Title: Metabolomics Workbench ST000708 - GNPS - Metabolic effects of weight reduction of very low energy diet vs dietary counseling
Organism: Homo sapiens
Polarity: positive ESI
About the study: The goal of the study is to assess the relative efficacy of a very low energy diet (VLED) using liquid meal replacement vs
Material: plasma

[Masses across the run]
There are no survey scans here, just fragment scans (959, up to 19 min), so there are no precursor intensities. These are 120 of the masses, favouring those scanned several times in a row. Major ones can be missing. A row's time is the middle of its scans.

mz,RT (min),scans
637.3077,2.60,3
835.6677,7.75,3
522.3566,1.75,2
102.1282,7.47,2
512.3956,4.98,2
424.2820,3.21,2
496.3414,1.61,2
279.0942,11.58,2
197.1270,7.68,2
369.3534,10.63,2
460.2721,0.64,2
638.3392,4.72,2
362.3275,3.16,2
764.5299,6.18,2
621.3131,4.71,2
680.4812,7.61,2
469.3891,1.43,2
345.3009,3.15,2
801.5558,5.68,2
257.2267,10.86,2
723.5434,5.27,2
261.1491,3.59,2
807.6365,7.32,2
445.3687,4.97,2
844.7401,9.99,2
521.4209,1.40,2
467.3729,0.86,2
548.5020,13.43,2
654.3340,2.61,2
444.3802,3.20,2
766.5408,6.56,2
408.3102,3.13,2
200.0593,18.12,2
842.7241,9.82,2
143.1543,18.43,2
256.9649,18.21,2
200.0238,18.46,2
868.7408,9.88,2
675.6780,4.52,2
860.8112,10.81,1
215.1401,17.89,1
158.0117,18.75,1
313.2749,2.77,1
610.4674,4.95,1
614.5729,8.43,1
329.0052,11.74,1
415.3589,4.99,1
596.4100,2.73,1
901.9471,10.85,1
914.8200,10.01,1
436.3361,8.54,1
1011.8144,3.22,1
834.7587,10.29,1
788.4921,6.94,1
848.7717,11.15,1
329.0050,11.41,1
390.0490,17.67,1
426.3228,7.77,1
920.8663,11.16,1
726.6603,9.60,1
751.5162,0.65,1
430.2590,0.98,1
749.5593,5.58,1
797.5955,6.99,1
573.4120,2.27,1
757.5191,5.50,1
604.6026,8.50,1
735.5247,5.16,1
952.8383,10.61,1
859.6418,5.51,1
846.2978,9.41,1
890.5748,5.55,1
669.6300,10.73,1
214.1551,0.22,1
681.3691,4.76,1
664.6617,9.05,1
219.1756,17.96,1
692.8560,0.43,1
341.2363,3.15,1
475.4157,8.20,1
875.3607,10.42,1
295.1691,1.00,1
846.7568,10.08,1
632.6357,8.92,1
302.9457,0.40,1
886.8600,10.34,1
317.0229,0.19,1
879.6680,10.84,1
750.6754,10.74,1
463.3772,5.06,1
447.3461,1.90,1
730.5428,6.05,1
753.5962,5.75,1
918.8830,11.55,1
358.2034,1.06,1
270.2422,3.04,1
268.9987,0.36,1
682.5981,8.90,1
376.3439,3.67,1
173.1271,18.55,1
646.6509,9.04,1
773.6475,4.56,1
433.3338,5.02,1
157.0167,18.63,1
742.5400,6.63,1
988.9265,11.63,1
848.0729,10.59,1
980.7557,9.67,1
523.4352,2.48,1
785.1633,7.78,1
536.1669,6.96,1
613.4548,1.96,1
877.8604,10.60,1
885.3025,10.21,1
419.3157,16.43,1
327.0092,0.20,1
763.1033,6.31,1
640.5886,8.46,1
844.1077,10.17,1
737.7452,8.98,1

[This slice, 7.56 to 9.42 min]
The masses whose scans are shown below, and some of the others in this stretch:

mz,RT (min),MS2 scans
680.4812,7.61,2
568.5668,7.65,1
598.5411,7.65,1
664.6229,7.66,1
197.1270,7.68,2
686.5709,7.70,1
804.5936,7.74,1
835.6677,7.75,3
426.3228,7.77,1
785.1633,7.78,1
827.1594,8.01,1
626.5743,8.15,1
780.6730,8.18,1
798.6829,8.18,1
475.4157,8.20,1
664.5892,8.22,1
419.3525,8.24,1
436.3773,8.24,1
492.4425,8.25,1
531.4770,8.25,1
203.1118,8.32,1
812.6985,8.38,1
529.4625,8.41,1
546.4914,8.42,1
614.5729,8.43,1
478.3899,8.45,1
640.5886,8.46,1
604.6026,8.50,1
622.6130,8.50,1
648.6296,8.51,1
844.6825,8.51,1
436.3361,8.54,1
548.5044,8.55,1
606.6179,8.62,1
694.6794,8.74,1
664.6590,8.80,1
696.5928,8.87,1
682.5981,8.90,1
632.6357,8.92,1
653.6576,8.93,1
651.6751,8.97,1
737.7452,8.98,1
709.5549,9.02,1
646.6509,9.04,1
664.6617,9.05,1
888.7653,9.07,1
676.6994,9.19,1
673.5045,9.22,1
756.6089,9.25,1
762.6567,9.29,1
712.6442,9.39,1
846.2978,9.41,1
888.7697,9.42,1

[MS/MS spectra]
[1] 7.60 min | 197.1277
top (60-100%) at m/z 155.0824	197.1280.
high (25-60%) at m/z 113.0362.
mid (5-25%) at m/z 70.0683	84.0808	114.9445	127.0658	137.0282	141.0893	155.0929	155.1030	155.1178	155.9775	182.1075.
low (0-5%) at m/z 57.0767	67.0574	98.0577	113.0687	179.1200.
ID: Best ion formula, uncertain: C10H17N2O2+. This spectrum alone may not be enough to confirm it.

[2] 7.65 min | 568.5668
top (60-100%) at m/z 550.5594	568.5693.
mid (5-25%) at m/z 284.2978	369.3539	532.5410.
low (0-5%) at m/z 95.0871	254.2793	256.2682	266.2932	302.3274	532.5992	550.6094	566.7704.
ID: Likely formula C36H73NO3 ([M+H]+, ion C36H74NO3+). A better scan would help confirm this.
Annotated peaks: m/z 284.2978 C18H38NO+; m/z 550.5594 C36H72NO2+ loss of H2O; m/z 568.5693 C36H74NO3+ (precursor)

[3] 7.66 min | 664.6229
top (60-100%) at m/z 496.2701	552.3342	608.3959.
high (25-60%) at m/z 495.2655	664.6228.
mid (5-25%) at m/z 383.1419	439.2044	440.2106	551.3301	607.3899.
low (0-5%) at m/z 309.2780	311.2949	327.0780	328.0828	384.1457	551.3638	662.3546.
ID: Best ion formula, uncertain: C42H82NO4+.

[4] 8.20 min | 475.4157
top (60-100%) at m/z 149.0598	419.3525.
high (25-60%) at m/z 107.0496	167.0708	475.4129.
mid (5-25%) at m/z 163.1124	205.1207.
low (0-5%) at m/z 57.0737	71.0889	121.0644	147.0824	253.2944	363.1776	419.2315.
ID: Tentatively octadecyl 3-(3-tert-butyl-4-hydroxyphenyl)propanoate, CCCCCCCCCCCCCCCCCCOC(=O)CCc1ccc(O)c(C(C)(C)C)c1 or a related isomer (C31H54O3, [M+H]+). Class: Fatty Acyls.
Annotated peaks: m/z 107.0496 C7H7O+; m/z 149.0598 C9H9O2+; m/z 163.1124 C11H15O+; m/z 167.0708 C9H11O3+; m/z 419.3525 C27H47O3+ loss of C4H8; m/z 475.4129 C31H55O3+ (precursor)

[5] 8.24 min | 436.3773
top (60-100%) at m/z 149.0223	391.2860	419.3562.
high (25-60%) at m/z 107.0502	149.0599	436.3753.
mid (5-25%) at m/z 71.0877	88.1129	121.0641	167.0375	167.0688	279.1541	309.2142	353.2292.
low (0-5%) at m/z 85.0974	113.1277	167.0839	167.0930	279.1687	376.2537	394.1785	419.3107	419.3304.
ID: Best ion formula, uncertain: C27H50NO3+. This ion alone may not settle the call.

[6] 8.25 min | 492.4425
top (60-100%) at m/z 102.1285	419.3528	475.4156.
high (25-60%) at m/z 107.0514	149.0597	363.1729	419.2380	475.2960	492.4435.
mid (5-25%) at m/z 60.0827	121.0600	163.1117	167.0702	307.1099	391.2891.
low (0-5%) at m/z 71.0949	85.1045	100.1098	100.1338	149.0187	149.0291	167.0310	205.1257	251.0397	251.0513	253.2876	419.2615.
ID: Appears at about the same time as scan 4, and the two masses fit one molecule, C31H54O3, as [M+H]+ there and [M+NH4]+ here. So this ion is probably C31H58NO3+.
Annotated peaks: m/z 149.0597 C9H9O2+; m/z 163.1117 C11H15O+; m/z 167.0702 C9H11O3+; m/z 419.3528 C27H47O3+ loss of C4H11N; m/z 475.4156 C31H55O3+ loss of NH3; m/z 492.4435 C31H58NO3+ (precursor)

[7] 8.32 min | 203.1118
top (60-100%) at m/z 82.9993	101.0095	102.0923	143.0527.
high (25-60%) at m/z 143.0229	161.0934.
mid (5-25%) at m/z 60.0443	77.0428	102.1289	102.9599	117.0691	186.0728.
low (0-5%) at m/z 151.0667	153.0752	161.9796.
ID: Small ions: 60.0443 C2H6NO+.

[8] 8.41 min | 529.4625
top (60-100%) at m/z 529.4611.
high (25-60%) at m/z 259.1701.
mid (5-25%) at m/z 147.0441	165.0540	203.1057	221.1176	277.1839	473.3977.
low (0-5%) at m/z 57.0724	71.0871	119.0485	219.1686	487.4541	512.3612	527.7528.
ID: Tentatively CCCCCCCCCCCCCCCCCCOC(=O)C=Cc1cc(C(C)(C)C)c(O)c(C(C)(C)C)c1 or a related isomer (C35H60O3, [M+H]+).
Annotated peaks: m/z 147.0441 C9H7O2+; m/z 165.0540 C9H9O3+; m/z 203.1057 C13H15O2+; m/z 221.1176 C13H17O3+; m/z 259.1701 C17H23O2+; m/z 473.3977 C31H53O3+ loss of C4H8; m/z 529.4611 C35H61O3+ (precursor)

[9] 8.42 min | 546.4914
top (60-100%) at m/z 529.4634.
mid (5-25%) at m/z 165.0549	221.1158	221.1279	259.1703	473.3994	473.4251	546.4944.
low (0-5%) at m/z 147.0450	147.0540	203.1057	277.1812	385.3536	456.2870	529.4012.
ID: Comes out with scan 8, and the two masses fit one molecule, C35H60O3, as [M+H]+ there and [M+NH4]+ here. Tentatively CCCCCCCCCCCCCCCCCCOC(=O)C=Cc1cc(C(C)(C)C)c(O)c(C(C)(C)C)c1 or a related isomer (C35H60O3, [M+NH4]+).
Annotated peaks: m/z 165.0549 C9H9O3+; m/z 203.1057 C13H15O2+; m/z 259.1703 C17H23O2+; m/z 473.3994 C31H53O3+ loss of C4H11N; m/z 529.4634 C35H61O3+ loss of NH3; m/z 546.4944 C35H64NO3+ (precursor)

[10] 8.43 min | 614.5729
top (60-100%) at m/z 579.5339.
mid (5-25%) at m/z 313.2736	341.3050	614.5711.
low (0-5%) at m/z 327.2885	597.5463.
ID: Best ion formula, uncertain: C37H76NO5+.
Annotated peaks: m/z 313.2736 C19H37O3+; m/z 341.3050 C21H41O3+; m/z 579.5339 C37H71O4+ loss of H2O + NH3; m/z 614.5711 C37H76NO5+ (precursor)

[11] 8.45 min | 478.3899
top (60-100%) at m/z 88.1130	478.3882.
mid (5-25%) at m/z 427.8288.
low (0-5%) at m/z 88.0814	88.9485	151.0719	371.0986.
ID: Best ion formula, uncertain: C29H52NO4+. Class: Steroids and steroid derivatives. A better scan would help confirm this.
Annotated peaks: m/z 88.1130 C5H14N+; m/z 478.3882 C29H52NO4+ (precursor)

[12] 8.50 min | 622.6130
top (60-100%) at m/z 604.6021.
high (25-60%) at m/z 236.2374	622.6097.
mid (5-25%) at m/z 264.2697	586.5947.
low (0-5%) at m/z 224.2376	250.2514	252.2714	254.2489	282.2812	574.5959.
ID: Tentatively the lipid Cer 40:1;O2 (C40H79NO3, [M+H]+).
Annotated peaks: m/z 236.2374 C16H30N+; m/z 264.2697 C18H34N+; m/z 586.5947 C40H76NO+ loss of 2 H2O; m/z 604.6021 C40H78NO2+ loss of H2O; m/z 622.6097 C40H80NO3+ (precursor)

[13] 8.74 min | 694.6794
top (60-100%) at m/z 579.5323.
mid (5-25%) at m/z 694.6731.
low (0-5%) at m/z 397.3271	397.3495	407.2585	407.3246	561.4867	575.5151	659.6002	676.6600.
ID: Reads as inorganic or metal-containing ion.

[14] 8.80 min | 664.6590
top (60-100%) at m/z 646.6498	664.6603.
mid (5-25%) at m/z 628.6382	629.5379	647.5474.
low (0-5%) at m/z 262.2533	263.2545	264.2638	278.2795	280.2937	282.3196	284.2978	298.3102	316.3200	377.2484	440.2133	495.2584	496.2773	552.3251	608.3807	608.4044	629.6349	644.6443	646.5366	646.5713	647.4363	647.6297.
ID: Tentatively the lipid Cer 43:1;O2 (C43H85NO3, [M+H]+). A better scan would help confirm this.
Annotated peaks: m/z 298.3102 C19H40NO+; m/z 628.6382 C43H82NO+ loss of 2 H2O; m/z 646.6498 C43H84NO2+ loss of H2O; m/z 664.6603 C43H86NO3+ (precursor)

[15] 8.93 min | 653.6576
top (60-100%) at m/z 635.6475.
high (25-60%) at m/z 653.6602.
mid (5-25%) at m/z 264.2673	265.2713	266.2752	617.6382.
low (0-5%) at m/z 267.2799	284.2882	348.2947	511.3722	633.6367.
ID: Losses from the precursor: H2O to 635.6475. Ranked ion formulas (unconfirmed): C41H85N2O3+ 0.64; C46H85O+ 0.35. The first would be C41H84N2O3 as [M+H]+. Assuming C41H85N2O3+: peaks explained: 635.6475 C41H83N2O2+, 617.6382 C41H81N2O+, 264.2673 C18H34N+.

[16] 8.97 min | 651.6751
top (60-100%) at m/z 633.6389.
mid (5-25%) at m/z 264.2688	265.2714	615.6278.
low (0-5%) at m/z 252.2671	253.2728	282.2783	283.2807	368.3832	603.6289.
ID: Ranked ion formulas (unconfirmed): C42H87N2O2+ 0.11.

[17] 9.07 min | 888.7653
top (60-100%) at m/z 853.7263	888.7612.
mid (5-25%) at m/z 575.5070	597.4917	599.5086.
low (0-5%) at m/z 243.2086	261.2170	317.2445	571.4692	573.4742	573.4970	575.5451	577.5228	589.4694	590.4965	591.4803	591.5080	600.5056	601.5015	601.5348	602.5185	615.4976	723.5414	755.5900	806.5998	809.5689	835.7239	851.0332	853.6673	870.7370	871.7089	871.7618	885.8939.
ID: Best ion formula, uncertain: C55H102NO7+.
Annotated peaks: m/z 575.5070 C37H67O4+; m/z 599.5086 C39H67O4+; m/z 853.7263 C55H97O6+ loss of H2O + NH3; m/z 888.7612 C55H102NO7+ (precursor)

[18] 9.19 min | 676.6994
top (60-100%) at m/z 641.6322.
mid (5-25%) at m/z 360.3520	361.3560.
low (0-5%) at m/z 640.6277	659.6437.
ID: Reads as inorganic or metal-containing ion.

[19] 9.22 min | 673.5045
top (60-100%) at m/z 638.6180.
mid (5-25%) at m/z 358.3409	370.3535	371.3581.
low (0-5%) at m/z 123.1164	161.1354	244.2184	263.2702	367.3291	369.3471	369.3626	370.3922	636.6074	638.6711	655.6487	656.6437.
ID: Reads as inorganic or metal-containing ion. A better scan would help confirm this.

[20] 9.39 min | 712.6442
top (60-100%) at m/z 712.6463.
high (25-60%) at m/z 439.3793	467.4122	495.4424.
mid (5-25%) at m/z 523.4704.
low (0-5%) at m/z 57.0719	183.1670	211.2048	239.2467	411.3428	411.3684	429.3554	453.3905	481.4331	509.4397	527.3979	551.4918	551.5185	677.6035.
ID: Lipid: TG 40:0 (C43H82O6, [M+NH4]+). Only the total of carbons and double bonds is known.
Annotated peaks: m/z 439.3793 C27H51O4+; m/z 467.4122 C29H55O4+; m/z 495.4424 C31H59O4+; m/z 523.4704 C33H63O4+ loss of C10H23NO2; m/z 712.6463 C43H86NO6+ (precursor)

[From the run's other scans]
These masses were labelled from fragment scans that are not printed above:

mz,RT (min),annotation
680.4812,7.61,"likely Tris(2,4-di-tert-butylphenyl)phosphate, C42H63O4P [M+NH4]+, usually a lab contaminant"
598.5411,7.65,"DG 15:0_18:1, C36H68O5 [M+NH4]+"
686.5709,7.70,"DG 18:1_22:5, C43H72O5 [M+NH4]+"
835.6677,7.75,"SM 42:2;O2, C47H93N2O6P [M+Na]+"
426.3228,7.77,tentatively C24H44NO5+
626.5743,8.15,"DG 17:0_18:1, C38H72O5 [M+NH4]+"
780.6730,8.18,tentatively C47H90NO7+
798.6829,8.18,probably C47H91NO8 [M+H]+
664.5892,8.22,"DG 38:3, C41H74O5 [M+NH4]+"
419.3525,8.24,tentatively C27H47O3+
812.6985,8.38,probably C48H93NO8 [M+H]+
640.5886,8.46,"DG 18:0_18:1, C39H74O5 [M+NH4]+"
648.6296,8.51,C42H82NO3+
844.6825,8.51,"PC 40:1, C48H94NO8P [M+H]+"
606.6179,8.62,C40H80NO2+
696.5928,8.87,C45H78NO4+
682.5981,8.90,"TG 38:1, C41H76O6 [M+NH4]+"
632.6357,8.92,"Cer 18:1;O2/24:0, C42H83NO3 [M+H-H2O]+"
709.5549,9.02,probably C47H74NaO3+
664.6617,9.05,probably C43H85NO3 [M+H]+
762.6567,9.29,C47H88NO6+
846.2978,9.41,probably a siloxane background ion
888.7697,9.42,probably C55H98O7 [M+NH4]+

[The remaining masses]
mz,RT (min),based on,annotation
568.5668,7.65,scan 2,probably C36H73NO3 [M+H]+
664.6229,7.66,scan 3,tentatively C42H82NO4+
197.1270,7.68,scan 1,tentatively C10H17N2O2+
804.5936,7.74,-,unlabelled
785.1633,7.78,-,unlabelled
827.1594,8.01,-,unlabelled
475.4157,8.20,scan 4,"tentatively octadecyl 3-(3-tert-butyl-4-hydroxyphenyl)propanoate or an isomer, C31H54O3 [M+H]+, usually a lab contaminant"
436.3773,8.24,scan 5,tentatively C27H50NO3+
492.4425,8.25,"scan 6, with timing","probably [M+NH4]+ of the molecule that gives 475.4157 (C31H54O3), usually a lab contaminant"
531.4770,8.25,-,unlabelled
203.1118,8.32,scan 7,unlabelled
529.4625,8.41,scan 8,"tentatively CCCCCCCCCCCCCCCCCCOC(=O)C=Cc1cc(C(C)(C)C)c(O)c(C(C)(C)C)c1 or an isomer, C35H60O3 [M+H]+, usually a lab contaminant"
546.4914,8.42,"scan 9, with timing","probably [M+NH4]+ of the molecule that gives 529.4625 (C35H60O3), usually a lab contaminant"
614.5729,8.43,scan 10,tentatively C37H76NO5+
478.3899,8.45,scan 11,tentatively C29H52NO4+
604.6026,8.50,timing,probably [M+H-H2O]+ of the molecule that gives 622.6130 (tentatively Cer 40:1;O2)
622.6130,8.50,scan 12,"tentatively Cer 40:1;O2, C40H79NO3 [M+H]+"
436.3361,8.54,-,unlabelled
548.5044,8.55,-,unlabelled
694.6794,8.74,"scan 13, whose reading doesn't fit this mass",unlabelled
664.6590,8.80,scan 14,"tentatively Cer 43:1;O2, C43H85NO3 [M+H]+"
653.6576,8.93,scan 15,unlabelled
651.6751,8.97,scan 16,unlabelled
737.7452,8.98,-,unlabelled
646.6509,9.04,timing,probably [M+H-H2O]+ of the molecule that gives 664.6617 (C43H85NO3)
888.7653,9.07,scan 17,tentatively C55H102NO7+
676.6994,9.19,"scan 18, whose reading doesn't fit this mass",unlabelled
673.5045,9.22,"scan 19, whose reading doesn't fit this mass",unlabelled
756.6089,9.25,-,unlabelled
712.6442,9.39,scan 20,"TG 40:0, C43H82O6 [M+NH4]+"

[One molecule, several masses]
- At 8.20 min, 2 masses probably come from one molecule, tentatively octadecyl 3-(3-tert-butyl-4-hydroxyphenyl)propanoate or an isomer (C31H54O3), usually a lab contaminant: 475.4157 [M+H]+ and 492.4425 [M+NH4]+.
- At 8.41 min, 2 masses probably come from one molecule, tentatively CCCCCCCCCCCCCCCCCCOC(=O)C=Cc1cc(C(C)(C)C)c(O)c(C(C)(C)C)c1 or an isomer (C35H60O3), usually a lab contaminant: 529.4625 [M+H]+ and 546.4914 [M+NH4]+.
- At 8.50 min, 2 masses probably come from one molecule, tentatively Cer 40:1;O2 (C40H79NO3): 622.6130 [M+H]+ and 604.6026 [M+H-H2O]+.
- At 9.05 min, 2 masses probably come from one molecule, C43H85NO3: 664.6617 [M+H]+ and 646.6509 [M+H-H2O]+.